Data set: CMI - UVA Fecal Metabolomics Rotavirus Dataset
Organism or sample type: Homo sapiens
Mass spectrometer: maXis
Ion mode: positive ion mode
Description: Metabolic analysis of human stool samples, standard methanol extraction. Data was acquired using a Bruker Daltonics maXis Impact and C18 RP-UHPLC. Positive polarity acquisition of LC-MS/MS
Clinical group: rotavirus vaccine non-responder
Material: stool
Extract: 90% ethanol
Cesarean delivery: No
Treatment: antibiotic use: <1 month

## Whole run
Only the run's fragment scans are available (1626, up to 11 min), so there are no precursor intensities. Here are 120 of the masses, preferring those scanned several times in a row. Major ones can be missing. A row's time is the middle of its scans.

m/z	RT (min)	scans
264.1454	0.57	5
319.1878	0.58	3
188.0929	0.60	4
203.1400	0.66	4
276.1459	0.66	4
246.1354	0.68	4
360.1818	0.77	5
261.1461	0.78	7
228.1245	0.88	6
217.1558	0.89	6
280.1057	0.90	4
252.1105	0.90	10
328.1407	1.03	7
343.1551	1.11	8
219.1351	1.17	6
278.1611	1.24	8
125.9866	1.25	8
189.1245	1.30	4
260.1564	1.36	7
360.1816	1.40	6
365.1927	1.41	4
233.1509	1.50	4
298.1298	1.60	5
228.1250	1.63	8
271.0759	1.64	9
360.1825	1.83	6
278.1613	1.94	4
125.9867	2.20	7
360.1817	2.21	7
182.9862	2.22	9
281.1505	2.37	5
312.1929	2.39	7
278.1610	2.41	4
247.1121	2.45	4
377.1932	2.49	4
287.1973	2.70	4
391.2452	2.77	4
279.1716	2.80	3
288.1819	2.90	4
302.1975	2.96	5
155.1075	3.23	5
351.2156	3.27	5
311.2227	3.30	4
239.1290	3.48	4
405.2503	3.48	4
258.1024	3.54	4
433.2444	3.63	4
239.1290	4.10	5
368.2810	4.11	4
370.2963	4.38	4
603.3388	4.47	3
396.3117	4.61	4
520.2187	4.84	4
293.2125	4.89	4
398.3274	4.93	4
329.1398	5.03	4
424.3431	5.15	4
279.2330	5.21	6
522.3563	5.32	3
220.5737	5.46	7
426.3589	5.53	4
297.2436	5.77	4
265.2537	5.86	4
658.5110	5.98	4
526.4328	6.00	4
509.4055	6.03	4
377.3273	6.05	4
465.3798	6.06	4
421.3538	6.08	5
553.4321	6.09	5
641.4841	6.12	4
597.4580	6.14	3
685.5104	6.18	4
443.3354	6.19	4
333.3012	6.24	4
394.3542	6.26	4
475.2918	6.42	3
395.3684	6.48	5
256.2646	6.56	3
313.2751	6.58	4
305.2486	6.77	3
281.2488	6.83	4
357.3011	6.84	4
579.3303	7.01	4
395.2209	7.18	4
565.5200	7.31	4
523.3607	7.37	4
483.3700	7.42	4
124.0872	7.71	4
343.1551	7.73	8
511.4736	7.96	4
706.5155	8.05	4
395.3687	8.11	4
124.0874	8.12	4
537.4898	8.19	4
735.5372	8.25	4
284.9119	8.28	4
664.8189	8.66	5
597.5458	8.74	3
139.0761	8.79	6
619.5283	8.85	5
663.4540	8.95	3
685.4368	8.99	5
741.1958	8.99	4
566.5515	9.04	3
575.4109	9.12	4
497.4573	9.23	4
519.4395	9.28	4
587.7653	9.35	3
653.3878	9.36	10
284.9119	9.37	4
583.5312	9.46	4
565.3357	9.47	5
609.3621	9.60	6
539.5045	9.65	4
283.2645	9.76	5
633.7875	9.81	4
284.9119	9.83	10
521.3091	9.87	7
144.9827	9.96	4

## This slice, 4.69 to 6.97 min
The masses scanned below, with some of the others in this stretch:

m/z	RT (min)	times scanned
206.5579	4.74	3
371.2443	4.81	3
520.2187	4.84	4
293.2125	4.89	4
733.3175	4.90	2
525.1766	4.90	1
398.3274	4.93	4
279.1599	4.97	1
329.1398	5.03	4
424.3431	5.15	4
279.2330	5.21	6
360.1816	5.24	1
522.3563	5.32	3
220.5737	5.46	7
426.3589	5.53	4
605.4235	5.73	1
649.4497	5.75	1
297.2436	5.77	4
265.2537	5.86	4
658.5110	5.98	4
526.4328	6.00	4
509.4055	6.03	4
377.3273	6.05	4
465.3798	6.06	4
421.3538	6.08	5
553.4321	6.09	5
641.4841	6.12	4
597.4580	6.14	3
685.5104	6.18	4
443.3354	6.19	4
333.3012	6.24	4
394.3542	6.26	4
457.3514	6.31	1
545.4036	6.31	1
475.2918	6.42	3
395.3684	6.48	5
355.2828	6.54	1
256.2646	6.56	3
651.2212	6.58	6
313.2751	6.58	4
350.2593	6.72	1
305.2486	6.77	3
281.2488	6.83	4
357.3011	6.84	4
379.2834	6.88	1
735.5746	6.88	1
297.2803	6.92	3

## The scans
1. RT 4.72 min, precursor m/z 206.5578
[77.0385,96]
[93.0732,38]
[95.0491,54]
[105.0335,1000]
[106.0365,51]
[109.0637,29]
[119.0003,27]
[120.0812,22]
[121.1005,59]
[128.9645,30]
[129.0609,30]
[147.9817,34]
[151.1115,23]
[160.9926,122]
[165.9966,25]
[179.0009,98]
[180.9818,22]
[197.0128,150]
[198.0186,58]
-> No formula scored well. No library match.

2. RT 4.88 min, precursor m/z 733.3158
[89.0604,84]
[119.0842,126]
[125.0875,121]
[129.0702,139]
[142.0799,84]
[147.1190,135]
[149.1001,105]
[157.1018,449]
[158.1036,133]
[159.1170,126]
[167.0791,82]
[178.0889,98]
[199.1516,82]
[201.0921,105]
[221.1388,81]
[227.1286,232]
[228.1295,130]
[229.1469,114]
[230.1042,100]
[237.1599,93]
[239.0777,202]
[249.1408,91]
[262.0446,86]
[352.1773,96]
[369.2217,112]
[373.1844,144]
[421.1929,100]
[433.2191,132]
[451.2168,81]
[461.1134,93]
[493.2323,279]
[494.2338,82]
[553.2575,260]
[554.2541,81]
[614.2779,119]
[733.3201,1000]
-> By mass alone: 159.1170 C12H15+, 157.1018 C12H13+, 129.0702 C10H9+, 89.0604 C4H9O2+. No formula scored well. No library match.

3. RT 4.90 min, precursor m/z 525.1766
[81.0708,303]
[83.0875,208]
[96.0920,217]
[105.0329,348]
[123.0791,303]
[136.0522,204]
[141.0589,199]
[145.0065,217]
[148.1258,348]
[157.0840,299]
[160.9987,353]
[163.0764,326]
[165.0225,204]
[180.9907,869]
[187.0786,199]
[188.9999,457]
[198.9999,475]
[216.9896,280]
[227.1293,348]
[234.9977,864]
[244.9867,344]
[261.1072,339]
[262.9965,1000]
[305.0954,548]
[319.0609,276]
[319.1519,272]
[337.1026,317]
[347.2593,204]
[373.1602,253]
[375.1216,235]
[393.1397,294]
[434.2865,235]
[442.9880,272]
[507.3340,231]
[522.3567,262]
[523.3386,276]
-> C26H30NaO10+; most likely C26H30O10 as [M+Na]+. No structure assigned. Likely class: Benzene and substituted derivatives. Another ion of the same compound would help confirm this.
Annotated peaks: 81.0708 = C6H9+ | 105.0329 = C7H5O+ | 123.0791 = C6H12NaO+ | 136.0522 = C8H8O2+• | 148.1258 = C11H16+• | 157.0840 = C6H14NaO3+ | 163.0764 = C10H11O2+ | 188.9999 = C4H6NaO7+ | 227.1293 = C12H19O4+ | 305.0954 = C23H13O+ | 319.1519 = C16H24NaO5+

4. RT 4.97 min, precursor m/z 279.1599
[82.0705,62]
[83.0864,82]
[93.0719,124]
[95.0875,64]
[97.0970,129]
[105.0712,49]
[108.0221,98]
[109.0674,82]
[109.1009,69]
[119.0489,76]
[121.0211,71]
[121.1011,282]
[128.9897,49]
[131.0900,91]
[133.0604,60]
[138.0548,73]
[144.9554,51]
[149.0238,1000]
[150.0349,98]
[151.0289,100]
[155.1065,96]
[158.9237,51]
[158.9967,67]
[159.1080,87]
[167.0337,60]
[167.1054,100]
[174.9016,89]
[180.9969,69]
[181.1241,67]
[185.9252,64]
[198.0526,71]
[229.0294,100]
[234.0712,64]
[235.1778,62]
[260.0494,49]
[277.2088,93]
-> C16H23O4+; most likely C16H22O4 as [M+H]+. No structure assigned. Likely class: Benzene and substituted derivatives.
Ranked candidates for C16H22O4 [M+H]+: Octyl hydrogen phthalate, CCCCCCCCOC(=O)c1ccccc1C(=O)O 0.07 | Dibutyl phthalate, CCCCOC(=O)c1ccccc1C(=O)OCCCC 0.04 | Diisobutyl phthalate, CC(C)COC(=O)c1ccccc1C(=O)OCC(C)C 0.03 | other 0.86
Annotated peaks: 83.0864 = C6H11+ | 109.1009 = C8H13+ | 119.0489 = C8H7O+ | 121.1011 = C9H13+ | 149.0238 = C8H5O3+ | 155.1065 = C9H15O2+ | 167.0337 = C8H7O4+

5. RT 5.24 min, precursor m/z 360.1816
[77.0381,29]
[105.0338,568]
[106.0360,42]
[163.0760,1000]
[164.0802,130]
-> [M+NH4]+ of C20H22O5; probably Di(propylene glycol) dibenzoate, CC(COCC(C)OC(=O)c1ccccc1)OC(=O)c1ccccc1 or a near isomer. Likely class: Benzene and substituted derivatives.
Ranked candidates for C20H22O5 [M+NH4]+: Di(propylene glycol) dibenzoate, CC(COCC(C)OC(=O)c1ccccc1)OC(=O)c1ccccc1 0.31 | 2-(2-benzoyloxypropoxy)propyl benzoate, CC(COC(=O)c1ccccc1)OCC(C)OC(=O)c1ccccc1 0.14 | 2-(1-benzoyloxypropan-2-yloxy)propyl benzoate, CC(COC(=O)c1ccccc1)OC(C)COC(=O)c1ccccc1 0.06 | 3-(3-benzoyloxypropoxy)propyl benzoate, O=C(OCCCOCCCOC(=O)c1ccccc1)c1ccccc1 0.04 | other 0.45
Annotated peaks: 105.0338 = C7H5O+ | 163.0760 = C10H11O2+

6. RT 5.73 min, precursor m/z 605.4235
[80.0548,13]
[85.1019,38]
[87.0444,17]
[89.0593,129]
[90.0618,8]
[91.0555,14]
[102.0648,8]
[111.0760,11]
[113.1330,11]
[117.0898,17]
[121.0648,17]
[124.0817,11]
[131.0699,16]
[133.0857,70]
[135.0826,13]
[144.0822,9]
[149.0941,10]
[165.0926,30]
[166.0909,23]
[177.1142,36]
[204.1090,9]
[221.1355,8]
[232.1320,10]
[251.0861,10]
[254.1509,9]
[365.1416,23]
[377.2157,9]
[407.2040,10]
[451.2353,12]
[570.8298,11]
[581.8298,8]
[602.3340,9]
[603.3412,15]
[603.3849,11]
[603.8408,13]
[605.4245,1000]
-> [M+Na]+ of C30H62O10; a weak lead is Polidocanol, CCCCCCCCCCCCOCCOCCOCCOCCOCCOCCOCCOCCOCCO or something close to it.
Annotated peaks: 85.1019 = C6H13+ | 87.0444 = C4H7O2+ | 89.0593 = C4H9O2+ | 113.1330 = C8H17+ | 121.0648 = C8H9O+ | 131.0699 = C6H11O3+ | 133.0857 = C6H13O3+ | 365.1416 = C13H26NaO10+ | 377.2157 = C16H34NaO8+ | 605.4245 = C30H62NaO10+ precursor

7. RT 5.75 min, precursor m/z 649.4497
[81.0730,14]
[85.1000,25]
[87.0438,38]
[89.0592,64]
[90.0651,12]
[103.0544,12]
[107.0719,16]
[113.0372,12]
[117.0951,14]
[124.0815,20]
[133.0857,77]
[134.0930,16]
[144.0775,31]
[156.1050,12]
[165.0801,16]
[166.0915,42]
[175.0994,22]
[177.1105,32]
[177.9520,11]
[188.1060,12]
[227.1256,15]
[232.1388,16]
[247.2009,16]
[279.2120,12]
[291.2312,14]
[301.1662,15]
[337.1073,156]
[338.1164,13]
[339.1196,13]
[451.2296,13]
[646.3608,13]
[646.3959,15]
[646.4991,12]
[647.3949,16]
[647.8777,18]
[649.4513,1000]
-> Best ion formula, uncertain: C32H66NaO11+. Another ion of the same compound would help confirm this.

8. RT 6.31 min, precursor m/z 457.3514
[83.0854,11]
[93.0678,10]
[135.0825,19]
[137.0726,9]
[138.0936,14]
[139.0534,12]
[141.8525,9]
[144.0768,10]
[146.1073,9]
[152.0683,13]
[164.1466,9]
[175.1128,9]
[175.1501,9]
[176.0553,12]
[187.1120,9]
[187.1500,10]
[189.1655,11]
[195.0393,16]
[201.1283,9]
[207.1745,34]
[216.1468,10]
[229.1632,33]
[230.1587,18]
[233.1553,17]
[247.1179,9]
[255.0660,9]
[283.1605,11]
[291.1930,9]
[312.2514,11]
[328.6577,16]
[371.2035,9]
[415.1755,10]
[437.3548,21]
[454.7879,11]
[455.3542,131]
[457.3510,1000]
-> By mass alone: 144.0768 C5H10N3O2+, 83.0854 C6H11+. No formula scored well. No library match.

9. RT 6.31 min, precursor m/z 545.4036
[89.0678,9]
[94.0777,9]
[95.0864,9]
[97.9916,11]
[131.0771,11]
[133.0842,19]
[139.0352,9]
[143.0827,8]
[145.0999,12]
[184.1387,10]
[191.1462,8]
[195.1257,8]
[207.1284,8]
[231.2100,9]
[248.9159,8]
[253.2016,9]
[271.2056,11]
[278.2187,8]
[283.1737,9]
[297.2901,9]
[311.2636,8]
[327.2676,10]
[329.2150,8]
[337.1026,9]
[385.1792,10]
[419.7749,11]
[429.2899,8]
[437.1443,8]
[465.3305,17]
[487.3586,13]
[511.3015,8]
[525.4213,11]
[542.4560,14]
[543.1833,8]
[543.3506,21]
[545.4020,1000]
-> Best ion formula, uncertain: C28H58NaO8+. Another ion of the same compound would help confirm this.

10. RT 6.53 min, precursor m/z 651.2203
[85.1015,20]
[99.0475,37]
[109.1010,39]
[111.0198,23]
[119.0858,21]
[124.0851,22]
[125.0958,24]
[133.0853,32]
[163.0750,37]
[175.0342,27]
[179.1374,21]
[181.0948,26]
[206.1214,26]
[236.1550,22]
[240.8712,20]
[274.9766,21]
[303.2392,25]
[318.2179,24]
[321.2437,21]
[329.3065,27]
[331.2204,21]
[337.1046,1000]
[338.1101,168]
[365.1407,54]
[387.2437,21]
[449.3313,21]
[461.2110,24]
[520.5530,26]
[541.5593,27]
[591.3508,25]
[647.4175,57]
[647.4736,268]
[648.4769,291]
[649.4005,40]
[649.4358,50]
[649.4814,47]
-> Best ion formula, uncertain: C36H36NaO10+.
Annotated peaks: 337.1046 = C18H18NaO5+

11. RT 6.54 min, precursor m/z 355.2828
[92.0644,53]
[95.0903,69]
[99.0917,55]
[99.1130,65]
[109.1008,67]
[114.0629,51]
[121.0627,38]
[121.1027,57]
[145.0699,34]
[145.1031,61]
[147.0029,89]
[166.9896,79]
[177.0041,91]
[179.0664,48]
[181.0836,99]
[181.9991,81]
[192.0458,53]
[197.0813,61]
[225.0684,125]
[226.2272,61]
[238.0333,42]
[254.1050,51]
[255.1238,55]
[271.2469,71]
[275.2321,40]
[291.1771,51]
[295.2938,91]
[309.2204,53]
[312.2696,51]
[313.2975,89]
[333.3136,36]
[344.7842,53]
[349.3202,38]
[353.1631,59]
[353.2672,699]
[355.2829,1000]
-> By mass alone: 109.1008 C8H13+, 99.0917 C5H11N2+. No formula scored well. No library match.

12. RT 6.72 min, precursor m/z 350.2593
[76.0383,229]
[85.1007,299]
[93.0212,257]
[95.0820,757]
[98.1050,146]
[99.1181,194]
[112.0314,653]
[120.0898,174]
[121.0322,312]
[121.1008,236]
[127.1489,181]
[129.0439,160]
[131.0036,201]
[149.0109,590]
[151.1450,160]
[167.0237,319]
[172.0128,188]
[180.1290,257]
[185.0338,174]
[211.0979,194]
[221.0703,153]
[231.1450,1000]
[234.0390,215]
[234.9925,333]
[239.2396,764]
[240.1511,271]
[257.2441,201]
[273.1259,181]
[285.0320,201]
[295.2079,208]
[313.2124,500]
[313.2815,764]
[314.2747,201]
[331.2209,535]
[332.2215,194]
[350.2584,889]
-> By mass alone: 127.1489 C9H19+, 121.1008 C9H13+, 85.1007 C6H13+. No formula scored well. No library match.

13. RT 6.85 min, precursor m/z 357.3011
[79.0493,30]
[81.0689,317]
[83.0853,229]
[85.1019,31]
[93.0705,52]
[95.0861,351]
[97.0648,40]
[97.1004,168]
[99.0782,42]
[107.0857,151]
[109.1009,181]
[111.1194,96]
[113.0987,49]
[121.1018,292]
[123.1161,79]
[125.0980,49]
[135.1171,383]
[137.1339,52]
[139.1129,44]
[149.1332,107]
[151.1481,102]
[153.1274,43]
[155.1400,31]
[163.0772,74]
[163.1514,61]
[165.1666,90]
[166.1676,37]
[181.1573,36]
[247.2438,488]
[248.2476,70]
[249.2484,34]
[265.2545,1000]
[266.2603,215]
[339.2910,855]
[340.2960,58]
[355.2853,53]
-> C21H40O4, seen as [M+H]+: MG 18:1.
Annotated peaks: 83.0853 = C6H11+ | 85.1019 = C6H13+ | 93.0705 = C7H9+ | 95.0861 = C7H11+ | 97.0648 = C6H9O+ | 107.0857 = C8H11+ | 109.1009 = C8H13+ | 121.1018 = C9H13+ | 123.1161 = C9H15+ | 135.1171 = C10H15+ | 139.1129 = C9H15O+ | 149.1332 = C11H17+ | 151.1481 = C11H19+ | 153.1274 = C10H17O+ | 247.2438 = C18H31+ | 265.2545 = C18H33O+ (C3H8O3 lost) | 339.2910 = C21H39O3+ (H2O lost)

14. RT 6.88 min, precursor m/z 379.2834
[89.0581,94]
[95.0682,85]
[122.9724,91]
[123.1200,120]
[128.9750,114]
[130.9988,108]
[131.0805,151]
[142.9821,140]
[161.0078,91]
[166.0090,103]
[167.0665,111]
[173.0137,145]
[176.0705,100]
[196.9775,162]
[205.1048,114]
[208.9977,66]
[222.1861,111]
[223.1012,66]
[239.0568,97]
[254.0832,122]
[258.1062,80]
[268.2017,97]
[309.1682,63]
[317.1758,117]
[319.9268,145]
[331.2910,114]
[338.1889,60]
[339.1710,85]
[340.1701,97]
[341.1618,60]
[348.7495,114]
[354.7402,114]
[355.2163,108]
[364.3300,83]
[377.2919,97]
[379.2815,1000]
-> Appears at about the same time as scan 13, and together they fit one molecule, C21H40O4, as [M+H]+ there and [M+Na]+ here. So this ion is probably C21H40NaO4+.

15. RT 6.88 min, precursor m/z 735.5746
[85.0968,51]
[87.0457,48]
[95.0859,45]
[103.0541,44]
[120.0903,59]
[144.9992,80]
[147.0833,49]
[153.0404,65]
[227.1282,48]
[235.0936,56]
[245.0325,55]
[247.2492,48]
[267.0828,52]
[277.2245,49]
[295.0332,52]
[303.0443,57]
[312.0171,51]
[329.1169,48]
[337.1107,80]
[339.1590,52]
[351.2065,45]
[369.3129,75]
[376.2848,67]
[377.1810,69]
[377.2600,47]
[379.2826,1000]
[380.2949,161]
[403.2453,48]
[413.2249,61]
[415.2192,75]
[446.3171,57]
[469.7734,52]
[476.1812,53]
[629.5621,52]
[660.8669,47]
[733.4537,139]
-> Comes out with scan 13, and the two masses fit one molecule, C21H40O4, as [M+H]+ there and [2M+Na]+ here. Going by this scan only: Candidate ion formulas, none certain: C39H79N2O10+ 0.10. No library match.

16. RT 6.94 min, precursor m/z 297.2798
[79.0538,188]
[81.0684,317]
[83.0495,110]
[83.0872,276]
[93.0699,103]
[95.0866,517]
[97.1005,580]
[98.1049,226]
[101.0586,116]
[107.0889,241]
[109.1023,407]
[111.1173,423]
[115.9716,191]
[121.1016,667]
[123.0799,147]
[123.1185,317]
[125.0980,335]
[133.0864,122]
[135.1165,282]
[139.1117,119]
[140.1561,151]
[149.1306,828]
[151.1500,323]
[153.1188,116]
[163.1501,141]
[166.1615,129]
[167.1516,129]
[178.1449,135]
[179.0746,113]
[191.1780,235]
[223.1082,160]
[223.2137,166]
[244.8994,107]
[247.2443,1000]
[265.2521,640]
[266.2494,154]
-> Ion formula C19H37O2+; adduct and structure open. A better scan would help confirm this.

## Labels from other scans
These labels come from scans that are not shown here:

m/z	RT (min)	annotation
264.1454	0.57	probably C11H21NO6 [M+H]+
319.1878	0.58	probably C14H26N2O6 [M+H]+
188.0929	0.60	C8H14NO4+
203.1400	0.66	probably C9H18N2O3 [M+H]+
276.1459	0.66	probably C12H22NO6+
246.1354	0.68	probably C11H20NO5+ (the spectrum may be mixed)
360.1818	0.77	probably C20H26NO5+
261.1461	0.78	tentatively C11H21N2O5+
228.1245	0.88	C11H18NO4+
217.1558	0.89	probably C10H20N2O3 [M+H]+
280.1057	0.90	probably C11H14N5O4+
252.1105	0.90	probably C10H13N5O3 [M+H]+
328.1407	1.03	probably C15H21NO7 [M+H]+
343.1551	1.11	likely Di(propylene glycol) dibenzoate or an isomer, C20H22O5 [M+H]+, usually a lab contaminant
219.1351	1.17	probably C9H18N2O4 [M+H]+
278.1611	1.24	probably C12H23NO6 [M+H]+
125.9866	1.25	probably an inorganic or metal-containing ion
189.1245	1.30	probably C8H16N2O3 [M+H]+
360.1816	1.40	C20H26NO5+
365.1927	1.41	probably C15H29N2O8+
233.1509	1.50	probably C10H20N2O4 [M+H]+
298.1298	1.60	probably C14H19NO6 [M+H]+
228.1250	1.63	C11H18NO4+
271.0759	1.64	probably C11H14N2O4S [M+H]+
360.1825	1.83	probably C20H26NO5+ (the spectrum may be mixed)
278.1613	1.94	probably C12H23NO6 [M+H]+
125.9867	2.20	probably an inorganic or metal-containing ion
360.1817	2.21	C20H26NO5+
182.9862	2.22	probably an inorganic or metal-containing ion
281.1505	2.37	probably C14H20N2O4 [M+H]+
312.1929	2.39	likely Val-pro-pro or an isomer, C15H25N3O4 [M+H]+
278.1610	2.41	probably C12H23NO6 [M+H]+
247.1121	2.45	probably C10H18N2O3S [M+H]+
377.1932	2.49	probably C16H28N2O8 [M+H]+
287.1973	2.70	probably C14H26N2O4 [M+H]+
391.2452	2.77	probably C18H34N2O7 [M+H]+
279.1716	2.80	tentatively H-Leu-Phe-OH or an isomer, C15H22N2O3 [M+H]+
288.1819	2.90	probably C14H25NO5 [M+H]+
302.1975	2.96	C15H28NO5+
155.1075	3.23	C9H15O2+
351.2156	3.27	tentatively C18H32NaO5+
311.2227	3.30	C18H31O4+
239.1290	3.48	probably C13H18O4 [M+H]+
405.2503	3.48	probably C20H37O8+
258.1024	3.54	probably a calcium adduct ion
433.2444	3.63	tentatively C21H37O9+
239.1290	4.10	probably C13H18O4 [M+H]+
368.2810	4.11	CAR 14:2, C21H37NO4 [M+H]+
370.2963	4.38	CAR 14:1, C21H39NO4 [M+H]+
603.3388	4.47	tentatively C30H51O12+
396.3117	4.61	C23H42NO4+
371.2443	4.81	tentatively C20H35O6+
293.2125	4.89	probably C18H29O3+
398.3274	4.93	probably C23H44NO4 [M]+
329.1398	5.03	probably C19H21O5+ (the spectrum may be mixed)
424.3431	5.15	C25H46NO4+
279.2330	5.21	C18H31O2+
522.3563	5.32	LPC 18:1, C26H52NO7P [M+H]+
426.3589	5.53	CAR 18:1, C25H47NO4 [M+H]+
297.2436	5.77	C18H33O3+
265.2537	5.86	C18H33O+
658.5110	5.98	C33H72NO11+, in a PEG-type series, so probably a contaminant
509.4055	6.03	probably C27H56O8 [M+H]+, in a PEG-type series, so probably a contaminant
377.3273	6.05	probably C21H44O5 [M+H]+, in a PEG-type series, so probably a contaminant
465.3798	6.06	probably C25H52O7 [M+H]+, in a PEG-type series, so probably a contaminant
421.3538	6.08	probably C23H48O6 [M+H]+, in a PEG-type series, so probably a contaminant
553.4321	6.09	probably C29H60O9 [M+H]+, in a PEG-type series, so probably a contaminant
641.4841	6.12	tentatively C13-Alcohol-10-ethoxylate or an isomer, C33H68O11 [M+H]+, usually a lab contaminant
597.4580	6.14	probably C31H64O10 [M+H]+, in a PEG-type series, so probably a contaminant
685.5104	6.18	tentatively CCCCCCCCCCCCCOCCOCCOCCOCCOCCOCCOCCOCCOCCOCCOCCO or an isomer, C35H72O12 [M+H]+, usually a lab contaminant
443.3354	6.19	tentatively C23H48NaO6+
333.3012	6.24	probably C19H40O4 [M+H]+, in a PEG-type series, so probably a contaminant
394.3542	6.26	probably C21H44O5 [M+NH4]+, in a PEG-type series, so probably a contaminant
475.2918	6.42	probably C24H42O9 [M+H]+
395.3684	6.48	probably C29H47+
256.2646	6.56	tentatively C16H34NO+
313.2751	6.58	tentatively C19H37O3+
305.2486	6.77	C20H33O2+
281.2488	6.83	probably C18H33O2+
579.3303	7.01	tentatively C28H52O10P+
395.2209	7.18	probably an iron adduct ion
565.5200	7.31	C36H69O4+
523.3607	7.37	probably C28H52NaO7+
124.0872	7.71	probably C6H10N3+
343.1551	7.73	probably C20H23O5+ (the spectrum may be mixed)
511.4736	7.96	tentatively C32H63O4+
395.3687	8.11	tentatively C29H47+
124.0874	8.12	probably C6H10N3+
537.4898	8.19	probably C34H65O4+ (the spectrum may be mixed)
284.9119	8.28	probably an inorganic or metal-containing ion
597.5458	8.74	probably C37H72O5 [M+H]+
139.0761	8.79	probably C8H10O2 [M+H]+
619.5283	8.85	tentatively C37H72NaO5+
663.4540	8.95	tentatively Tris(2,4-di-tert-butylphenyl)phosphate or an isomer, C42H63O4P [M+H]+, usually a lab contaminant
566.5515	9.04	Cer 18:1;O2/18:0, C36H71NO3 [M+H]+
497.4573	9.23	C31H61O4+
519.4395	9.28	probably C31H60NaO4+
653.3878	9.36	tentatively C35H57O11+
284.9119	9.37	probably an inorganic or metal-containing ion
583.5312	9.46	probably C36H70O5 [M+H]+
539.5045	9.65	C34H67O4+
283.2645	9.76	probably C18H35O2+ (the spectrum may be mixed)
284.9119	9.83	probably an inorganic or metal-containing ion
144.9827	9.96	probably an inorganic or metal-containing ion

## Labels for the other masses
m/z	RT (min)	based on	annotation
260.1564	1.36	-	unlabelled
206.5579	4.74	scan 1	unlabelled
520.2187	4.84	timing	probably [M+NH4]+ of the molecule that gives 525.1766 (C26H30O10)
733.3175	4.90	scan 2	unlabelled
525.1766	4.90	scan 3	probably C26H30O10 [M+Na]+
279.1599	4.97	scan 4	probably C16H22O4 [M+H]+
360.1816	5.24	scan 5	likely Di(propylene glycol) dibenzoate or an isomer, C20H22O5 [M+NH4]+, usually a lab contaminant
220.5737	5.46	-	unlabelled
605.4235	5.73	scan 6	tentatively Polidocanol or an isomer, C30H62O10 [M+Na]+, usually a lab contaminant
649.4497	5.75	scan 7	tentatively C32H66NaO11+
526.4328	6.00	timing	probably [M+NH4]+ of the molecule that gives 509.4055 (C27H56O8), in a PEG-type series, so probably a contaminant
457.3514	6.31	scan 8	unlabelled
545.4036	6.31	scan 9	tentatively C28H58NaO8+
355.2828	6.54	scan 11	unlabelled
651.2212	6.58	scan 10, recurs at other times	tentatively C36H36NaO10+ (perhaps background, or a peak's tail)
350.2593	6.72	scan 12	unlabelled
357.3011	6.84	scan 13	putatively MG 18:1, C21H40O4 [M+H]+
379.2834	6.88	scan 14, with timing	probably [M+Na]+ of the molecule that gives 357.3011 (putatively MG 18:1)
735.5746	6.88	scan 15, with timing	probably [2M+Na]+ of the molecule that gives 357.3011 (putatively MG 18:1)
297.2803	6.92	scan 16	probably C19H37O2+
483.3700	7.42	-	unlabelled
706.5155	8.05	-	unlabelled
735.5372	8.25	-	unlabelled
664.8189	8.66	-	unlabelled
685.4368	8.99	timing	probably [M+Na]+ of the molecule that gives 663.4540 (tentatively Tris(2,4-di-tert-butylphenyl)phosphate or an isomer), usually a lab contaminant
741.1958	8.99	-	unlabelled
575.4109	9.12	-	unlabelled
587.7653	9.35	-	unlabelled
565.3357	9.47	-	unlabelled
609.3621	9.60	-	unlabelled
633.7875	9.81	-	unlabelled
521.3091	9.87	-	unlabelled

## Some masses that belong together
- At 4.90 min, 2 masses probably come from one molecule, C26H30O10: 525.1766 [M+Na]+ and 520.2187 [M+NH4]+.
- At 6.03 min, 2 masses probably come from one molecule, C27H56O8, in a PEG-type series, so probably a contaminant: 509.4055 [M+H]+ and 526.4328 [M+NH4]+.
- At 6.84 min, 3 masses probably come from one molecule, putatively MG 18:1 (C21H40O4): 357.3011 [M+H]+, 379.2834 [M+Na]+ and 735.5746 [2M+Na]+.
- At 8.95 min, 2 masses probably come from one molecule, tentatively Tris(2,4-di-tert-butylphenyl)phosphate or an isomer (C42H63O4P), usually a lab contaminant: 663.4540 [M+H]+ and 685.4368 [M+Na]+.